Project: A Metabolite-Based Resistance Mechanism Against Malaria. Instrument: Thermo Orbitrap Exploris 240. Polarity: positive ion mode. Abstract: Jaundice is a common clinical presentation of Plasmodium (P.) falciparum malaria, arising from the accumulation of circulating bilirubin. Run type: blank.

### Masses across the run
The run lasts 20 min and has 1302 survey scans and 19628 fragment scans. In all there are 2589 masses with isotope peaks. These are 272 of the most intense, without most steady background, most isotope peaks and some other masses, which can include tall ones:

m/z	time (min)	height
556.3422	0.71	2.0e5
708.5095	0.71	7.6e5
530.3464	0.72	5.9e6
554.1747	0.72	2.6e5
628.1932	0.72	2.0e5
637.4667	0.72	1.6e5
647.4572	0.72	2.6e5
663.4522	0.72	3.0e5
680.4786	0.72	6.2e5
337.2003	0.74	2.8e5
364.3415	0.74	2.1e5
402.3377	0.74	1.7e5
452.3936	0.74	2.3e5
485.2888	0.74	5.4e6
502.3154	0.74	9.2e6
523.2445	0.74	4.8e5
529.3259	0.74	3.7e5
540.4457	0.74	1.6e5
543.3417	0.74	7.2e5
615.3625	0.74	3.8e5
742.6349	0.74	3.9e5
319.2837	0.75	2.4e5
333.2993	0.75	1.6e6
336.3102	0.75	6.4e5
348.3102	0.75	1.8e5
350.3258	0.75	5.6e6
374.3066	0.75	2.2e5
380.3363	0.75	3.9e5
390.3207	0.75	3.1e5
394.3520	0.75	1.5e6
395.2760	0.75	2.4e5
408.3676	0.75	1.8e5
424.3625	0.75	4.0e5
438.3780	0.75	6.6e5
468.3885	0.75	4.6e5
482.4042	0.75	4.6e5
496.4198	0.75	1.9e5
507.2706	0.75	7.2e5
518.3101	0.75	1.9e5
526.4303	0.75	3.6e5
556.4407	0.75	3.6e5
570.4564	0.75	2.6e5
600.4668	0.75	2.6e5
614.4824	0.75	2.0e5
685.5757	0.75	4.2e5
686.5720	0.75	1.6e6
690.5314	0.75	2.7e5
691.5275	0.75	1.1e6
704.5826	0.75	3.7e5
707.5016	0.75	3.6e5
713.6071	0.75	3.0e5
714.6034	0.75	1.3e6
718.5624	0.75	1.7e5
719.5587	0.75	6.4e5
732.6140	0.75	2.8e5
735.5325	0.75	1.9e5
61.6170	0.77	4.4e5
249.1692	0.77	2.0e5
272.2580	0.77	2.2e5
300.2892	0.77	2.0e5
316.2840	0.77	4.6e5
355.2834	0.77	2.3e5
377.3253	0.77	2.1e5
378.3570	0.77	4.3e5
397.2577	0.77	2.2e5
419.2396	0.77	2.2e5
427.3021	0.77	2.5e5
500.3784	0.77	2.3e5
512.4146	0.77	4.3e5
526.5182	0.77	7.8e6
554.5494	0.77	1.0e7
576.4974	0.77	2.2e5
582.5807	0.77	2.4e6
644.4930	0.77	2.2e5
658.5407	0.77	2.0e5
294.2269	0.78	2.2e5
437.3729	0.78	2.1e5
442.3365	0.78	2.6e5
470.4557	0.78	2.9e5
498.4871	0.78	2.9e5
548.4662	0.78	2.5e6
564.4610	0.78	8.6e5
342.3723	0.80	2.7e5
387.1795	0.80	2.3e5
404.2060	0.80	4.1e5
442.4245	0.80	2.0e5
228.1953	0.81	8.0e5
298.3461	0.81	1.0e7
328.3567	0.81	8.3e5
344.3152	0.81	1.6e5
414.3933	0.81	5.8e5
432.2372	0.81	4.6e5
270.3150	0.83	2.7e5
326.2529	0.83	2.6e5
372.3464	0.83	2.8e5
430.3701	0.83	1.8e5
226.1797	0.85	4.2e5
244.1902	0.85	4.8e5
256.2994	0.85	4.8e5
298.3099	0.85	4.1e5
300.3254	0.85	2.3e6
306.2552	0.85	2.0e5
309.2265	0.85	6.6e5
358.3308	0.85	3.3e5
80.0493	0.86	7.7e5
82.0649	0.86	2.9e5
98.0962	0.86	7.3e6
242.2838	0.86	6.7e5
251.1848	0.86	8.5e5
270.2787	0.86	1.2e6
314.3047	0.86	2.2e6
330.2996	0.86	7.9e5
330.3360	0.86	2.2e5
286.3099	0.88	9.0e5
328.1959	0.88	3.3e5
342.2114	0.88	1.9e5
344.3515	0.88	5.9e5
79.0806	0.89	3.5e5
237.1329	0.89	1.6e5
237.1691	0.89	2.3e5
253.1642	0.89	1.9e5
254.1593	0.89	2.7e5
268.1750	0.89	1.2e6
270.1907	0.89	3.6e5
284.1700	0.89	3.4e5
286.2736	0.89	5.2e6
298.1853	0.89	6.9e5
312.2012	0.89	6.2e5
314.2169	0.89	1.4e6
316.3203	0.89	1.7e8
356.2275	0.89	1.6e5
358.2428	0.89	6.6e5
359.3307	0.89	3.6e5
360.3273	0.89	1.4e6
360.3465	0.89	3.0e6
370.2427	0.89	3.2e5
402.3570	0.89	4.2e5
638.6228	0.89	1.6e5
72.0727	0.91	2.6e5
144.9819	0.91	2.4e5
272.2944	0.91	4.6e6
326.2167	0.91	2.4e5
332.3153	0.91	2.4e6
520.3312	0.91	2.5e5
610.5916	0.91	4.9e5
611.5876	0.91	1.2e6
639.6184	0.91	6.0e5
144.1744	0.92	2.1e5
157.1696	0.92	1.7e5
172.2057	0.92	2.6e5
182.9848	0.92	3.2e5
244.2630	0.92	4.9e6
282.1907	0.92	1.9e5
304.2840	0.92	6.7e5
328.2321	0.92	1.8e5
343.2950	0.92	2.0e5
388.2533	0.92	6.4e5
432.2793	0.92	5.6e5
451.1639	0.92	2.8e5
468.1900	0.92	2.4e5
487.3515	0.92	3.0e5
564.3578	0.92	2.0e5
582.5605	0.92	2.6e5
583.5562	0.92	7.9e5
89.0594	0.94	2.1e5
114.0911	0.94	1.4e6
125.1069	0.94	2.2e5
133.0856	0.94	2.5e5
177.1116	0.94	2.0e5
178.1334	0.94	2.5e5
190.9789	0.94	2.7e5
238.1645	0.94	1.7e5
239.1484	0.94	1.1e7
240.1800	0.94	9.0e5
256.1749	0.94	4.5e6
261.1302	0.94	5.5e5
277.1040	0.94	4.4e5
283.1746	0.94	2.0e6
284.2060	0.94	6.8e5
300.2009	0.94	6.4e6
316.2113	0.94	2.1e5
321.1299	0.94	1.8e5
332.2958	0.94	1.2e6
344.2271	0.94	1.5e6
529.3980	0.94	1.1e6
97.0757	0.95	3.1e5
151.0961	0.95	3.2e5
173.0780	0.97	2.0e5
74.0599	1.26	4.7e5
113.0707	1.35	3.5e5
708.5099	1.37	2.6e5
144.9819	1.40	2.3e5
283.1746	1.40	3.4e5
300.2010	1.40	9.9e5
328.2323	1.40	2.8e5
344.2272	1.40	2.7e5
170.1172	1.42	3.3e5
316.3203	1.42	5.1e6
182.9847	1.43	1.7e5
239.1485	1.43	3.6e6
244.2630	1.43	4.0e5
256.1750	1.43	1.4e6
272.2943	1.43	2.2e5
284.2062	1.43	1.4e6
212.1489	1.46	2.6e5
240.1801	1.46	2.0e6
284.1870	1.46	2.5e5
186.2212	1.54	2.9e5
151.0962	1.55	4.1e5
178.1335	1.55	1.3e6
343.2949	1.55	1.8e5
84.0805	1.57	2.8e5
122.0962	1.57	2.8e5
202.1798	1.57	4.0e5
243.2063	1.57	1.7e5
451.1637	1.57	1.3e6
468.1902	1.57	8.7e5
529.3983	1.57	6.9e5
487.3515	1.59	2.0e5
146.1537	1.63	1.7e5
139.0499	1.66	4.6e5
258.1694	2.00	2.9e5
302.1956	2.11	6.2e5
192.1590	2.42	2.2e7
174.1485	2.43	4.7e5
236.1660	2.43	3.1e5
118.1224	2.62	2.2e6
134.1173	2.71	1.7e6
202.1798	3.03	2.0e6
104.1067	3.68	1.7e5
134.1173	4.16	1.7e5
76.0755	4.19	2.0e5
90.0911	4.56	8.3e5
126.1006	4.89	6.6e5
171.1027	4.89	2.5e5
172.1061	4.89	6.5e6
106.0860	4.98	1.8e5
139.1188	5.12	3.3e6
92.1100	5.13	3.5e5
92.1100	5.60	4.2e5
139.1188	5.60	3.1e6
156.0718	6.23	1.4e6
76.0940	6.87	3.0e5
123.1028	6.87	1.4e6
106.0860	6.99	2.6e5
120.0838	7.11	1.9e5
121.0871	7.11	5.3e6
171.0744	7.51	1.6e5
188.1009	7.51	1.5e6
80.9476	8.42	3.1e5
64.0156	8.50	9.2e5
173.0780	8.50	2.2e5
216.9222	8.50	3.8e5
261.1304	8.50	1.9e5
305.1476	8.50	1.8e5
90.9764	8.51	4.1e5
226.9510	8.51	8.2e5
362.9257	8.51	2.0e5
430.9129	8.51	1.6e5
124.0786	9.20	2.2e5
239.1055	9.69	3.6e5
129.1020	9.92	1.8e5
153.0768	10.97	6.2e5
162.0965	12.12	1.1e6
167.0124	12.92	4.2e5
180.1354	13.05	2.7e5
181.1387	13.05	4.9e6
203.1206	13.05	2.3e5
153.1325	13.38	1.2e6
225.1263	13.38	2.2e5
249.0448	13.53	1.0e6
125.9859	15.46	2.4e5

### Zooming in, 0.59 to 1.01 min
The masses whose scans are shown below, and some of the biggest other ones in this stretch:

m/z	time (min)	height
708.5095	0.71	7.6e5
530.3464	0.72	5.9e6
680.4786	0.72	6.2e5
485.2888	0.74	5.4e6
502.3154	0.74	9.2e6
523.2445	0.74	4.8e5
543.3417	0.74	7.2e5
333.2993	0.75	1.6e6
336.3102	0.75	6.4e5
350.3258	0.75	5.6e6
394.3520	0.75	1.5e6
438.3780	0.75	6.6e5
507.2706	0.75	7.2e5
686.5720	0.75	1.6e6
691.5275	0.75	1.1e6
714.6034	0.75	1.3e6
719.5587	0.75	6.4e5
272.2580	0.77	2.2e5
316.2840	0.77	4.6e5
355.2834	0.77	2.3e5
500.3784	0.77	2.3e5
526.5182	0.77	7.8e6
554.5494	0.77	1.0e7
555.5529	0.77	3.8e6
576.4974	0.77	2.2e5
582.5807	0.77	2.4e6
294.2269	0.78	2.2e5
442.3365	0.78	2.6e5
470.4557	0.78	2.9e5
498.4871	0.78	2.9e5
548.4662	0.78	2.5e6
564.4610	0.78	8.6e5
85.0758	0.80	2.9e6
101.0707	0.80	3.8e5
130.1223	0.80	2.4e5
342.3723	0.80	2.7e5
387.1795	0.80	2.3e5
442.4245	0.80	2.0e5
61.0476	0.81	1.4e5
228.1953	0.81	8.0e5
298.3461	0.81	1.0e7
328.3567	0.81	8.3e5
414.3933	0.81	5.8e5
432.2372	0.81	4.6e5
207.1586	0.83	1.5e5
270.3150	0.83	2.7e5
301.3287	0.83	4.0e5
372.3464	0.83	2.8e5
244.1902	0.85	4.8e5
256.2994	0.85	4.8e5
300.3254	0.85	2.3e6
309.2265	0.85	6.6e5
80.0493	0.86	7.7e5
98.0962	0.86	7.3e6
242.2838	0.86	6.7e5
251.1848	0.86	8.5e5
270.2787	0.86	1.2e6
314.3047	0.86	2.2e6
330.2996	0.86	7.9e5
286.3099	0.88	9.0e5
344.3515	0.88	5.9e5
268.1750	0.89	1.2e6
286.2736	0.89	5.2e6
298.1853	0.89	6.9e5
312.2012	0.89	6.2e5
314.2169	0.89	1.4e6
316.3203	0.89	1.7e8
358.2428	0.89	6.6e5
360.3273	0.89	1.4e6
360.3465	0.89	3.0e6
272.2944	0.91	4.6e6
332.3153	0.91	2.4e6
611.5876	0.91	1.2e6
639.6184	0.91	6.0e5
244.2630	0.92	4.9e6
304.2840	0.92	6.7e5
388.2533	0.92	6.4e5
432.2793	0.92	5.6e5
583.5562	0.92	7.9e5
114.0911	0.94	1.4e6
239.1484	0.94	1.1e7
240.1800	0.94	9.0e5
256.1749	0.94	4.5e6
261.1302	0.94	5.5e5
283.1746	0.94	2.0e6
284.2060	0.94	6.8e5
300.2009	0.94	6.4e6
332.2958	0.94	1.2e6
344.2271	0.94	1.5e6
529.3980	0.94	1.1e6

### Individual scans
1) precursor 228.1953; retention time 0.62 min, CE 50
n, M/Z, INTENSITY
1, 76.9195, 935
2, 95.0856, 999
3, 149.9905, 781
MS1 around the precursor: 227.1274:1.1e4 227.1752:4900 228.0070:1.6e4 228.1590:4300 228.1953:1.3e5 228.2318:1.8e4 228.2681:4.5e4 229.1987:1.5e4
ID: Ion formula C13H26NO2+; adduct and structure open.

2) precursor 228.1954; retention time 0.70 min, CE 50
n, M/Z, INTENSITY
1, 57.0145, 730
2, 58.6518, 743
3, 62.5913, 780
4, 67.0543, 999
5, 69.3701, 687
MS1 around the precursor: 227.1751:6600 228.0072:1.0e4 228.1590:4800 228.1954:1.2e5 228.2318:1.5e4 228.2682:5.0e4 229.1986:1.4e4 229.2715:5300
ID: Ion formula C13H26NO2+; adduct and structure open. A better scan would help confirm this.

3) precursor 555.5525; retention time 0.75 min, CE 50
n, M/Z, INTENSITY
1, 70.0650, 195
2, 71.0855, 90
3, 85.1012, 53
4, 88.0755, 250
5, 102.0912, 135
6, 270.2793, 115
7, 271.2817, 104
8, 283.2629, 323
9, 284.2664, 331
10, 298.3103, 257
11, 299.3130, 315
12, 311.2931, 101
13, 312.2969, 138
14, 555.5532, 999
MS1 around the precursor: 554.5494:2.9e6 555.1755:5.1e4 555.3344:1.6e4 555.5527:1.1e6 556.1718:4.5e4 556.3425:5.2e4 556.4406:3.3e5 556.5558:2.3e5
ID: Ion formula C35H72NO3+; adduct and structure open. The selected precursor is its M+1 isotope peak.

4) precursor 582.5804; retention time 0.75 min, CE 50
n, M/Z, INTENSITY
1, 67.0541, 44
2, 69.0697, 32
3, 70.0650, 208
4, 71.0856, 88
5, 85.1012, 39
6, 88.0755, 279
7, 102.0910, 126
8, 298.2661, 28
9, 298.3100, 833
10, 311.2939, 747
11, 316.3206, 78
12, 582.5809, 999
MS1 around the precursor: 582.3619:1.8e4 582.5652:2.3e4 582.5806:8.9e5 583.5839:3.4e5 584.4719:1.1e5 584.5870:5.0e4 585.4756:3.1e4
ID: Ion formula C37H76NO3+; adduct and structure open.
Peak assignments: 67.0541 C5H7+ | 71.0856 C5H11+ | 85.1012 C6H13+ | 298.3100 C19H40NO+ | 311.2939 C20H39O2+ | 316.3206 C19H42NO2+ | 582.5809 precursor

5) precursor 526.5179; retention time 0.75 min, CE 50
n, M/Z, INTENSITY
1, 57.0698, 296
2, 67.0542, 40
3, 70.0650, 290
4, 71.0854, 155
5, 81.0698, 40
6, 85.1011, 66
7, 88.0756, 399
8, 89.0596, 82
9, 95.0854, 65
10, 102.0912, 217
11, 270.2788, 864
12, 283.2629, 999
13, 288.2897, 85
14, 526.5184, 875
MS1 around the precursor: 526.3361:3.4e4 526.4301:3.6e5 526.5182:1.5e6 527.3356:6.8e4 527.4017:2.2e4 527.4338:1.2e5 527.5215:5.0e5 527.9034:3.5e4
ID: Ion formula C33H68NO3+; adduct and structure open.
Peak assignments: 57.0698 C4H9+ | 67.0542 C5H7+ | 71.0854 C5H11+ | 81.0698 C6H9+ | 85.1011 C6H13+ | 95.0854 C7H11+ | 270.2788 C17H36NO+ | 283.2629 C18H35O2+ | 288.2897 C17H38NO2+ | 526.5184 precursor

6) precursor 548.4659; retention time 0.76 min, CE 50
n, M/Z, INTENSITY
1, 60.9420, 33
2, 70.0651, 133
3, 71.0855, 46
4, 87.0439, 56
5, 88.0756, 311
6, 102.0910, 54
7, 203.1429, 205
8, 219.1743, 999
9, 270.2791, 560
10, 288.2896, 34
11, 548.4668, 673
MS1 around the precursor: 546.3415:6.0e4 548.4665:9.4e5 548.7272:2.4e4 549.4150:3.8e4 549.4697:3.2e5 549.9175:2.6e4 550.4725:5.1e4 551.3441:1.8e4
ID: Precursor ion composition C34H62NO4+; no structure assigned.
Peak assignments: 71.0855 C5H11+ | 87.0439 C4H7O2+ | 203.1429 C14H19O+ | 219.1743 C15H23O+ | 270.2791 C17H36NO+ | 548.4668 precursor

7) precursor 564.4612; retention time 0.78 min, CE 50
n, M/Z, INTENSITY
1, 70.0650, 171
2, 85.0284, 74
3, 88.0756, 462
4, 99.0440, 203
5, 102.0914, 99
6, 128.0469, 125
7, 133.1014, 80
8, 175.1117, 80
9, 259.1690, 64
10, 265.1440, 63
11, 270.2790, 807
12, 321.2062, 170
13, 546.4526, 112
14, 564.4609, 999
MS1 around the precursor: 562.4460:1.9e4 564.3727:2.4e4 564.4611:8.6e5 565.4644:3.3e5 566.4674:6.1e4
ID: Best formula C34H61NO5 as [M+H]+; not identified further.
Peak assignments: 70.0650 C4H8N+ | 85.0284 C4H5O2+ | 88.0756 C4H10NO+ | 99.0440 C5H7O2+ | 102.0914 C5H12NO+ | 133.1014 C10H13+ | 175.1117 C12H15O+ | 259.1690 C17H23O2+ | 265.1440 C15H21O4+ | 270.2790 C17H36NO+ | 321.2062 C19H29O4+ | 546.4526 C34H60NO4+ loss of H2O | 564.4609 precursor

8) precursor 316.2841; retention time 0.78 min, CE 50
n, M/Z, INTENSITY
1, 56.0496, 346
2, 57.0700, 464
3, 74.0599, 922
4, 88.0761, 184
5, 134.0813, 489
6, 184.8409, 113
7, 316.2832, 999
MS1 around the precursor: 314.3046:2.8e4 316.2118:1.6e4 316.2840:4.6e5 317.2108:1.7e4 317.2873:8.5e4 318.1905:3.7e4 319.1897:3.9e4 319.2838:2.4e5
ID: Ion formula C18H38NO3+; adduct and structure open.
Peak assignments: 56.0496 C3H6N+ | 57.0700 C4H9+ | 74.0599 C3H8NO+ | 88.0761 C4H10NO+ | 134.0813 C5H12NO3+ | 316.2832 precursor

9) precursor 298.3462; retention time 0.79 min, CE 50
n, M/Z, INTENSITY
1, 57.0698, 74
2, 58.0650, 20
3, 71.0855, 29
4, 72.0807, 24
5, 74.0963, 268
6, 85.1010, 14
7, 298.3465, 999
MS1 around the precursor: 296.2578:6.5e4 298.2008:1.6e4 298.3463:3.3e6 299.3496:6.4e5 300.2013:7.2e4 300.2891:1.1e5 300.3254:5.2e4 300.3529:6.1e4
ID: Ion formula C20H44N+; adduct and structure open. Likely class: Organonitrogen compounds.
Peak assignments: 57.0698 C4H9+ | 58.0650 C3H8N+ | 71.0855 C5H11+ | 72.0807 C4H10N+ | 74.0963 C4H12N+ | 85.1010 C6H13+ | 298.3465 precursor

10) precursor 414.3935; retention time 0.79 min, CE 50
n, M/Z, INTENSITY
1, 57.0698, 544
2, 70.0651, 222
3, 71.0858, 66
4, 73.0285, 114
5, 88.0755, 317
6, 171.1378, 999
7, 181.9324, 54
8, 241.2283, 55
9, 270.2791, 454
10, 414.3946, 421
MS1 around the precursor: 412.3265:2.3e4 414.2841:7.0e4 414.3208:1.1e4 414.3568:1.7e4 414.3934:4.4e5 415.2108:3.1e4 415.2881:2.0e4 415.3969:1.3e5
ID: Ion formula probably C25H52NO3+.
Peak assignments: 57.0698 C4H9+ | 70.0651 C4H8N+ | 71.0858 C5H11+ | 73.0285 C3H5O2+ | 88.0755 C4H10NO+ | 171.1378 C10H19O2+ | 270.2791 C17H36NO+ | 414.3946 precursor

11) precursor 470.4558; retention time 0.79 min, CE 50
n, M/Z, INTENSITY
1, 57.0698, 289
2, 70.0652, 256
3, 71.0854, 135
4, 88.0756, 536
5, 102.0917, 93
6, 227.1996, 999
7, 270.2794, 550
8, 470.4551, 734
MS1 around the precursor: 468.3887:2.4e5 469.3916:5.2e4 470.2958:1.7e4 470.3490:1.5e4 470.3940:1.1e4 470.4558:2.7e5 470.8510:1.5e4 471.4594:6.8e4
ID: Ion formula probably C29H60NO3+.
Peak assignments: 57.0698 C4H9+ | 70.0652 C4H8N+ | 71.0854 C5H11+ | 88.0756 C4H10NO+ | 102.0917 C5H12NO+ | 227.1996 C14H27O2+ | 270.2794 C17H36NO+ | 470.4551 precursor

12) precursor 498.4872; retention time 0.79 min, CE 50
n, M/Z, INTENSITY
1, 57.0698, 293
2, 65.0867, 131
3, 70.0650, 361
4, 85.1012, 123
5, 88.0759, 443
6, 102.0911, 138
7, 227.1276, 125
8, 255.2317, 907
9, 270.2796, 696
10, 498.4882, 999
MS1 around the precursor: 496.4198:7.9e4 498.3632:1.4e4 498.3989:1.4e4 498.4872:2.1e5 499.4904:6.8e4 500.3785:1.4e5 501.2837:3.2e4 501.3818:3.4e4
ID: Ion formula C31H64NO3+; adduct and structure open. Likely class: Fatty Acyls.
Peak assignments: 57.0698 C4H9+ | 70.0650 C4H8N+ | 85.1012 C6H13+ | 88.0759 C4H10NO+ | 102.0911 C5H12NO+ | 255.2317 C16H31O2+ | 270.2796 C17H36NO+ | 498.4882 precursor

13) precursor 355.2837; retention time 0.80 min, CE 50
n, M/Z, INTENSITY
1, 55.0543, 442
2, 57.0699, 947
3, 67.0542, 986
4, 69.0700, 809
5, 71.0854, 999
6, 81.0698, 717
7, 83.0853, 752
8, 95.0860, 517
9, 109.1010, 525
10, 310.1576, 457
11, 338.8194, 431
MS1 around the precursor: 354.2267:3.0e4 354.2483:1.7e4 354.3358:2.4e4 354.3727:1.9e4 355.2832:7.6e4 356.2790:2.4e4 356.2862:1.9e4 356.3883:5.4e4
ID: Ion formula C21H39O4+; adduct and structure open.
Peak assignments: 55.0543 C4H7+ | 57.0699 C4H9+ | 67.0542 C5H7+ | 69.0700 C5H9+ | 71.0854 C5H11+ | 81.0698 C6H9+ | 83.0853 C6H11+ | 95.0860 C7H11+ | 109.1010 C8H13+

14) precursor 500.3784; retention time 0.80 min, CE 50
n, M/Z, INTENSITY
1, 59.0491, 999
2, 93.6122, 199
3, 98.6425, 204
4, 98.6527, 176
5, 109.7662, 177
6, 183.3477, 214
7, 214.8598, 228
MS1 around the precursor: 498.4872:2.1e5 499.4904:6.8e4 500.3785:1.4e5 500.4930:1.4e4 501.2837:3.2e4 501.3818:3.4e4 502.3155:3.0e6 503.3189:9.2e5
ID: Ion formula probably C24H54NO9+. A better scan would help confirm this. Some main peaks are unassigned, so the spectrum may be mixed.

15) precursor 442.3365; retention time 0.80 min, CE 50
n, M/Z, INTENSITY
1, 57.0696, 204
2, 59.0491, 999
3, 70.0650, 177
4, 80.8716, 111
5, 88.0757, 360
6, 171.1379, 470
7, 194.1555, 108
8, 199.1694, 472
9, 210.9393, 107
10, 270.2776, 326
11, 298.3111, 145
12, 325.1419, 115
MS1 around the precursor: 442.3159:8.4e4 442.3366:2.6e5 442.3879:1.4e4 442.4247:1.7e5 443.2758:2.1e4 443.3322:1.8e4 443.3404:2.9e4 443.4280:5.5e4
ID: Ion formula probably C21H48NO8+. A better scan would help confirm this. The spectrum may be mixed.
Peak assignments: 57.0696 C4H9+ | 59.0491 C3H7O+ | 171.1379 C10H19O2+ | 199.1694 C12H23O2+ | 298.3111 C19H40NO+

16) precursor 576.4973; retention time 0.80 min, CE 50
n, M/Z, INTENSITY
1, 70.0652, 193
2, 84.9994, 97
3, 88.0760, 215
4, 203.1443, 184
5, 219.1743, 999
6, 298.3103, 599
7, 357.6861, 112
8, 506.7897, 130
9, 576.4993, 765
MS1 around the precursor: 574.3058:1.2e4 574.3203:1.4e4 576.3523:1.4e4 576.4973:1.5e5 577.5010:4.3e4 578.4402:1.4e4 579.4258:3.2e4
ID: Candidate ion formulas, none certain: C36H66NO4+, score 0.85. Under C36H66NO4+: peaks explained: 298.3103 C19H40NO+, 219.1743 C15H23O+.

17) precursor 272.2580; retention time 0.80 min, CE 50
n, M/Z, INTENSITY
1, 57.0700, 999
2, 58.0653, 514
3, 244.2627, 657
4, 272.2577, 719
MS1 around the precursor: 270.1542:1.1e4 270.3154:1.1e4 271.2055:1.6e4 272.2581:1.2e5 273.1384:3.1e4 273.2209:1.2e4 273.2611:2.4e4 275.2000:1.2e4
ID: Ion formula C16H34NO2+; adduct and structure open.
Peak assignments: 57.0700 C4H9+ | 58.0653 C3H8N+ | 244.2627 C15H34NO+ loss of CO | 272.2577 precursor
Possible structures for C16H33NO2 [M+H]+ (probability): 25% 2-(Dodecyldimethylammonio)acetate, CCCCCCCCCCCC[N+](C)(C)CC(=O)[O-] | 75% other

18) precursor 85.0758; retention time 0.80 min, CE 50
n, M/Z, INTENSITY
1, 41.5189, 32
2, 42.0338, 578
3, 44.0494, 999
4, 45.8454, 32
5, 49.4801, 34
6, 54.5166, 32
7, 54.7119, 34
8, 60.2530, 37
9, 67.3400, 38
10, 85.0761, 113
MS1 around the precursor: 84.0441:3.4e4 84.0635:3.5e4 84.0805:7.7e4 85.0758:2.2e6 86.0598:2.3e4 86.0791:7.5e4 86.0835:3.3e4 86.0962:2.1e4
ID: Ion formula C4H9N2+; adduct and structure open.
Peak assignments: 42.0338 C2H4N+ loss of C2H5N | 44.0494 C2H6N+ loss of C2H3N | 85.0761 precursor

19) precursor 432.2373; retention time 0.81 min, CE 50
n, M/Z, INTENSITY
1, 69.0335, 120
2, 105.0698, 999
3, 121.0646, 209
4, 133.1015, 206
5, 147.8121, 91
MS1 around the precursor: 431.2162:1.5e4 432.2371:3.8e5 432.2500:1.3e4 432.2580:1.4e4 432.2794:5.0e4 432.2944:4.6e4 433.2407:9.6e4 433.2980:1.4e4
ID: Ion formula probably C24H34NO6+.
Peak assignments: 69.0335 C4H5O+ | 105.0698 C8H9+ | 121.0646 C8H9O+ | 133.1015 C10H13+

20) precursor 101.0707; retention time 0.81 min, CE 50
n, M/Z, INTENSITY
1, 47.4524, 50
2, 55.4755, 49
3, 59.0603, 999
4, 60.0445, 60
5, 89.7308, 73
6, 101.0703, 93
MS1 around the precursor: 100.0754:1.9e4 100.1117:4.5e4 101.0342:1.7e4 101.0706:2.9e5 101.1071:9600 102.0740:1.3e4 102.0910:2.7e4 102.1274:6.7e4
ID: Likely formula C4H8N2O ([M+H]+, ion C4H9N2O+). Likely class: Carboxylic acids and derivatives.
Peak assignments: 59.0603 C2H7N2+ loss of C2H2O | 60.0445 C2H6NO+ loss of C2H3N | 101.0703 precursor

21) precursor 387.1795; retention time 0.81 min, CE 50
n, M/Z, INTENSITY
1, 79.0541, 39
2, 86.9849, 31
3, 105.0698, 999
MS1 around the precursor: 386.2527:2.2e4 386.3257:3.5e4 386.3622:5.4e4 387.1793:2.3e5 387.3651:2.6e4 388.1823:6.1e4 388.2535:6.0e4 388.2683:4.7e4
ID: Likely formula C22H26O6 ([M+H]+, ion C22H27O6+).
Peak assignments: 105.0698 C8H9+
Possible structures for C22H26O6 [M+H]+ (probability): 48% Cc1ccc(C2OC3COC(c4ccc(C)cc4)OC3C(C(O)CO)O2)cc1 | 52% other

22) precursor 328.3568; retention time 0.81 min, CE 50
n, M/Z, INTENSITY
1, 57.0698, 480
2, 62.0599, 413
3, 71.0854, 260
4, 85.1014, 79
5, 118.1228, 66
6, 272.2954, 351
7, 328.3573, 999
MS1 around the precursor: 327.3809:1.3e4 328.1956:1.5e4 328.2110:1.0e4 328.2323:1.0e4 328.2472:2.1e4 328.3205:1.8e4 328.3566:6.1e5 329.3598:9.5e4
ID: Likely formula C21H45NO ([M+H]+, ion C21H46NO+).
Peak assignments: 57.0698 C4H9+ | 62.0599 C2H8NO+ | 71.0854 C5H11+ | 85.1014 C6H13+ | 118.1228 C6H16NO+ | 272.2954 C17H38NO+ loss of C4H8 | 328.3573 precursor

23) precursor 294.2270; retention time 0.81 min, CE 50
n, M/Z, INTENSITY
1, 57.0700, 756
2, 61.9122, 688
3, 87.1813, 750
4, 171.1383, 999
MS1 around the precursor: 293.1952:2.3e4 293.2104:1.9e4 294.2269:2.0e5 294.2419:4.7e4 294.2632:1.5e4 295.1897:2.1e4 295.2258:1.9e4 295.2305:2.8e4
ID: Ion formula probably C14H32NO5+. A better scan would help confirm this. Some main peaks are unassigned, so the spectrum may be mixed.

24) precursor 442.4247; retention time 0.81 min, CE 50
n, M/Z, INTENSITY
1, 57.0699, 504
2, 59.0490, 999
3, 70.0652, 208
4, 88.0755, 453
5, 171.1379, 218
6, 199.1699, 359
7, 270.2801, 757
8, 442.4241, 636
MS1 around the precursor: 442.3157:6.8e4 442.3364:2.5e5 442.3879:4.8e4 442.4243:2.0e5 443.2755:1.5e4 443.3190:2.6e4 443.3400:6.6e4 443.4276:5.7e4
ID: Ion formula probably C27H56NO3+. The spectrum may be mixed.
Peak assignments: 57.0699 C4H9+ | 59.0490 C3H7O+ | 70.0652 C4H8N+ | 88.0755 C4H10NO+ | 171.1379 C10H19O2+ | 199.1699 C12H23O2+ | 442.4241 precursor

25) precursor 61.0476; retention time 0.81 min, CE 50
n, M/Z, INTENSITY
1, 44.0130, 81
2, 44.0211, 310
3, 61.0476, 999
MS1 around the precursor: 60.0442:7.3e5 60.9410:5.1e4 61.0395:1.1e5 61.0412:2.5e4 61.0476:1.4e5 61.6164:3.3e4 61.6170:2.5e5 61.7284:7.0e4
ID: Ion formula C2H6NO+; adduct and structure open. The selected precursor is its M+1 isotope peak. The spectrum may be mixed.

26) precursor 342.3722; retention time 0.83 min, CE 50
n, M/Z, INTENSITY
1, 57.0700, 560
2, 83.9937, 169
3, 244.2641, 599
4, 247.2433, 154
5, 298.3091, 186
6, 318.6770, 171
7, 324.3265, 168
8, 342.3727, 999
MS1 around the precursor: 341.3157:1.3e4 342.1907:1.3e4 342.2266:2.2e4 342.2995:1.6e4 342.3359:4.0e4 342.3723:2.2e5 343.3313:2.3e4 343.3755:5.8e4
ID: Ion formula probably C22H48NO+. A better scan would help confirm this.
Peak assignments: 57.0700 C4H9+ | 244.2641 C15H34NO+ loss of C7H14 | 342.3727 precursor

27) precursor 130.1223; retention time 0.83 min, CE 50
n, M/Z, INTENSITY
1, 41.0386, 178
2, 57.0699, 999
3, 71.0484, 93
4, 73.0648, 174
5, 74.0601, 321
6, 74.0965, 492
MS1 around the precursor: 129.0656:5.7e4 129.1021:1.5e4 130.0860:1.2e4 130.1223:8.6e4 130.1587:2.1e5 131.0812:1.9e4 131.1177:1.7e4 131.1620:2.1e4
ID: Likely formula C7H15NO ([M+H]+, ion C7H16NO+). The spectrum may be mixed.
Peak assignments: 41.0386 C3H5+ loss of C4H11NO | 57.0699 C4H9+ loss of C3H7NO | 71.0484 C4H7O+ loss of C3H9N | 73.0648 C4H9O+ loss of C3H7N | 74.0601 C3H8NO+ loss of C4H8 | 74.0965 C4H12N+ loss of C3H4O

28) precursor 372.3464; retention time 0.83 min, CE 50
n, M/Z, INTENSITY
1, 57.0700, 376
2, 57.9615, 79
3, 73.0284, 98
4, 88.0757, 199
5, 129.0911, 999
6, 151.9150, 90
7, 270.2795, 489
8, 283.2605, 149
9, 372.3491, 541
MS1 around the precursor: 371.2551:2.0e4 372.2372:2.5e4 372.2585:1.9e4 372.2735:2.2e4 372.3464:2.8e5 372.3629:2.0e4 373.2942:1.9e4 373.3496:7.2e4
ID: Ion formula probably C22H46NO3+.
Peak assignments: 57.0700 C4H9+ | 73.0284 C3H5O2+ | 88.0757 C4H10NO+ | 129.0911 C7H13O2+ | 270.2795 C17H36NO+ | 372.3491 precursor

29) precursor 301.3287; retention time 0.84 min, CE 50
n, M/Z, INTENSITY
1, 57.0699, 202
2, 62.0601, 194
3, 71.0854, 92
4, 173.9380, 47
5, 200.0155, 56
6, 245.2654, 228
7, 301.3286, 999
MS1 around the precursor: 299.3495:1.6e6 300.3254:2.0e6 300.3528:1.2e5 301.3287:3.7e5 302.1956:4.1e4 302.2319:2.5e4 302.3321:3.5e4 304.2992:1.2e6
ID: Likely formula C19H41NO ([M+H]+, ion C19H42NO+). The selected precursor is its M+1 isotope peak.

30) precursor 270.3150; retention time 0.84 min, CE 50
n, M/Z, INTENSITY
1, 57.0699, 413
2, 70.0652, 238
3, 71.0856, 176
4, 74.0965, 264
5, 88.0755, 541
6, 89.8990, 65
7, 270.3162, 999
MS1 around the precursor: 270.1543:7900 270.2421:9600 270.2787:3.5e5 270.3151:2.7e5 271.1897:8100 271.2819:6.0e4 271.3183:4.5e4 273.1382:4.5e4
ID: Ion formula C18H40N+; adduct and structure open. The spectrum may be mixed.
Peak assignments: 57.0699 C4H9+ | 71.0856 C5H11+ | 74.0965 C4H12N+ | 270.3162 precursor

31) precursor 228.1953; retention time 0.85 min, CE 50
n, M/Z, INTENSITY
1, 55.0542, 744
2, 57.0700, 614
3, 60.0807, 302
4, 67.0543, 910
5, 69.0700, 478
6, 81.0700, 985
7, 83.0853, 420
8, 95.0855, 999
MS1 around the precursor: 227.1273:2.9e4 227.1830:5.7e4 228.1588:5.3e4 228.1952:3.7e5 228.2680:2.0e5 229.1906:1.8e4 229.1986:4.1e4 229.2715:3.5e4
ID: Ion formula C13H26NO2+; adduct and structure open.
Peak assignments: 55.0542 C4H7+ | 57.0700 C4H9+ | 60.0807 C3H10N+ | 67.0543 C5H7+ | 69.0700 C5H9+ | 81.0700 C6H9+ | 83.0853 C6H11+ | 95.0855 C7H11+
Possible structures for C13H25NO2 [M+H]+ (probability): 11% 13-aminotridec-8-enoic acid, NCCCCC=CCCCCCCC(=O)O | 11% 12-oxotridecanamide, CC(=O)CCCCCCCCCCC(N)=O | 78% other

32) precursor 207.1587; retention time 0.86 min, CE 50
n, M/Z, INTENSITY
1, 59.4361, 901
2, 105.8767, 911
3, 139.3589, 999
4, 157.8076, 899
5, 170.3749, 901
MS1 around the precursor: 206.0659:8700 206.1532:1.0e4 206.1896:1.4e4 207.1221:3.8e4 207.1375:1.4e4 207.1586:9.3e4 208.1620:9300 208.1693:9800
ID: Ion formula C10H23O4+; adduct and structure open. A better scan would help confirm this. Some main peaks are unassigned, so the spectrum may be mixed.

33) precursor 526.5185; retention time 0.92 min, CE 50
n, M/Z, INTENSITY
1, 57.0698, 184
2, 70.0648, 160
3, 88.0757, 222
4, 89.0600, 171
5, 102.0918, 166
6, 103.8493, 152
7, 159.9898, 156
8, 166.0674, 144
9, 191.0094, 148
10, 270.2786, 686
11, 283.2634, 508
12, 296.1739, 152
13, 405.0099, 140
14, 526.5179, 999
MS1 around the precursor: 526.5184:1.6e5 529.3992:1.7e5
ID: Ion formula C33H68NO3+; adduct and structure open.
Peak assignments: 57.0698 C4H9+ | 270.2786 C17H36NO+ | 283.2634 C18H35O2+ | 526.5179 precursor

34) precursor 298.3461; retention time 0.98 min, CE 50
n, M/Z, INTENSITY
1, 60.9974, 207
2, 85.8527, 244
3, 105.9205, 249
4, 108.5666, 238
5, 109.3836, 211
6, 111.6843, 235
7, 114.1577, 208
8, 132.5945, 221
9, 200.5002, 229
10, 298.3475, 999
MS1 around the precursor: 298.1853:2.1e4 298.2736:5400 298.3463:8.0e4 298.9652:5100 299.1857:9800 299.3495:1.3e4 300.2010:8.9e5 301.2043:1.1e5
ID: Ion formula C20H44N+; adduct and structure open. A better scan would help confirm this. Some main peaks are unassigned, so the spectrum may be mixed.

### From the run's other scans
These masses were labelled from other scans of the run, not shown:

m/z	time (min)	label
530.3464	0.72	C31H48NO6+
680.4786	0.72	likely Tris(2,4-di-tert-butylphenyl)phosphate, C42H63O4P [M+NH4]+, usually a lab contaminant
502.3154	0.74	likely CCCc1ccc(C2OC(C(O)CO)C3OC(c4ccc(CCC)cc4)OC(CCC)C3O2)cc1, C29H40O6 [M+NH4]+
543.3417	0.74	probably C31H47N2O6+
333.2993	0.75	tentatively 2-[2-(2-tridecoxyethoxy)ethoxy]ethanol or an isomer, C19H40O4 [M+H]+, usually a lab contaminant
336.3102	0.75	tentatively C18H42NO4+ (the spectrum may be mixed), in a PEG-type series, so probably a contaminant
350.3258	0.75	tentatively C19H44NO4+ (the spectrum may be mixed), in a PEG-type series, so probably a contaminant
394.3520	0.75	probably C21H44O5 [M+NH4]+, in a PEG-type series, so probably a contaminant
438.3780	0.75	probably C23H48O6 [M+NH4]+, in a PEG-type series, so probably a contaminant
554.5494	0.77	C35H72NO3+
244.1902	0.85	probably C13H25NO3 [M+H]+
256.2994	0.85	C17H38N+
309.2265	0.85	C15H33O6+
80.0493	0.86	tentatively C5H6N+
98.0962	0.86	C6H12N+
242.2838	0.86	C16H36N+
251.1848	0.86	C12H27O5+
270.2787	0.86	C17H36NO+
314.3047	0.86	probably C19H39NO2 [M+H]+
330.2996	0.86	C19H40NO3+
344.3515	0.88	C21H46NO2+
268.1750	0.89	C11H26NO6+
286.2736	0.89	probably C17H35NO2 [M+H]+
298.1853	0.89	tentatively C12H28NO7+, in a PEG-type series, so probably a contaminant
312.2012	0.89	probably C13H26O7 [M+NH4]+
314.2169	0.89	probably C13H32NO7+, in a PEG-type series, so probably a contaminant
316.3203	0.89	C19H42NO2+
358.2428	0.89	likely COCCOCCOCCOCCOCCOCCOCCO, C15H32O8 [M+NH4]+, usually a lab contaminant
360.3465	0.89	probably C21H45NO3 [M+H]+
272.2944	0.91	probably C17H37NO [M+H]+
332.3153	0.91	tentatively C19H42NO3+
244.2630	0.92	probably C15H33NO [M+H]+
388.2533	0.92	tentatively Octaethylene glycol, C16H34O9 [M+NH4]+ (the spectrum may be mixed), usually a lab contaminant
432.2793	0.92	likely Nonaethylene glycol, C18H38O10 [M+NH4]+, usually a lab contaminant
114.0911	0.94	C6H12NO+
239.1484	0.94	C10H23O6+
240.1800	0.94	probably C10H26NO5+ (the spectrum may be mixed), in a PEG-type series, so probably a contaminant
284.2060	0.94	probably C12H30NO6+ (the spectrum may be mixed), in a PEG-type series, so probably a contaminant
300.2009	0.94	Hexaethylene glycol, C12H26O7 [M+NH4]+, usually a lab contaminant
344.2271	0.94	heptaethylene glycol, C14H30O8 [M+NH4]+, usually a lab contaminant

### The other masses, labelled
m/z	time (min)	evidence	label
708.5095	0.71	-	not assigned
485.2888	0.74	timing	probably [M+H]+ of the molecule that gives 502.3154 (C29H40O6)
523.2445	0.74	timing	probably [M+K]+ of the molecule that gives 502.3154 (C29H40O6)
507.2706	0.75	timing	probably [M+Na]+ of the molecule that gives 502.3154 (C29H40O6)
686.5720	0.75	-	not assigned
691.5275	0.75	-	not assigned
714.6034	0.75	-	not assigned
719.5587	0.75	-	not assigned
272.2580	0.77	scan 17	C16H34NO2+
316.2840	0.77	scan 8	C18H38NO3+
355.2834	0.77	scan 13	C21H39O4+
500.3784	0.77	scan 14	tentatively C24H54NO9+ (the spectrum may be mixed)
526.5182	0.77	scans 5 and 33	C33H68NO3+
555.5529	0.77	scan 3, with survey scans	probably an isotope peak of 554.5494
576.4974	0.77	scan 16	not assigned
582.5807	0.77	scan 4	C37H76NO3+
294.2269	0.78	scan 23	tentatively C14H32NO5+ (the spectrum may be mixed)
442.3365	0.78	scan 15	tentatively C21H48NO8+ (the spectrum may be mixed)
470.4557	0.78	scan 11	tentatively C29H60NO3+
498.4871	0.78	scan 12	C31H64NO3+
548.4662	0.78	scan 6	C34H62NO4+
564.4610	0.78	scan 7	probably C34H61NO5 [M+H]+
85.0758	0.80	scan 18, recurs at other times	C4H9N2+ (perhaps background, or a peak's tail)
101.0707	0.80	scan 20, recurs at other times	probably C4H8N2O [M+H]+ (perhaps background, or a peak's tail)
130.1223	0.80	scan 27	probably C7H15NO [M+H]+ (the spectrum may be mixed)
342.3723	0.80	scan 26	tentatively C22H48NO+
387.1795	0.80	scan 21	probably C22H26O6 [M+H]+
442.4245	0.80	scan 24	tentatively C27H56NO3+ (the spectrum may be mixed)
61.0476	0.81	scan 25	perhaps an isotope peak of C2H6NO+
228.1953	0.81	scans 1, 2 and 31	probably C13H26NO2+
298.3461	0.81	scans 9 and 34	C20H44N+
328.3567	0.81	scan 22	probably C21H45NO [M+H]+
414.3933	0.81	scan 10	tentatively C25H52NO3+
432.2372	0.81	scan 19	tentatively C24H34NO6+
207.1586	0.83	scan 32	probably C10H23O4+ (the spectrum may be mixed)
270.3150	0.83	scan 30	C18H40N+ (the spectrum may be mixed)
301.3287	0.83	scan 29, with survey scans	probably an isotope peak of 300.3254
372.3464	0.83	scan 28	tentatively C22H46NO3+
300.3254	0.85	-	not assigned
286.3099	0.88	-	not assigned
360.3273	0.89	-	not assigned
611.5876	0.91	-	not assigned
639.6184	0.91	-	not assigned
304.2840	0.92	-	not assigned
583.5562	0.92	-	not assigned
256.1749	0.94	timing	probably [M+NH4]+ of the molecule that gives 239.1484 (C10H22O6)
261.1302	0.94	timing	probably [M+Na]+ of the molecule that gives 239.1484 (C10H22O6)
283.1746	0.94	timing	probably [M+H]+ of the molecule that gives 300.2009 (Hexaethylene glycol), usually a lab contaminant
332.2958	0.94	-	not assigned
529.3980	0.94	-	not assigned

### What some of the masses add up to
- At 0.74 min, 4 masses probably come from one molecule, likely CCCc1ccc(C2OC(C(O)CO)C3OC(c4ccc(CCC)cc4)OC(CCC)C3O2)cc1 (C29H40O6): 502.3154 [M+NH4]+, 485.2888 [M+H]+, 507.2706 [M+Na]+ and 523.2445 [M+K]+.
- At 0.94 min, 2 masses probably come from one molecule, Hexaethylene glycol (C12H26O7), usually a lab contaminant: 300.2009 [M+NH4]+ and 283.1746 [M+H]+.
- At 0.94 min, 3 masses probably come from one molecule, C10H22O6: 239.1484 [M+H]+, 261.1302 [M+Na]+ and 256.1749 [M+NH4]+.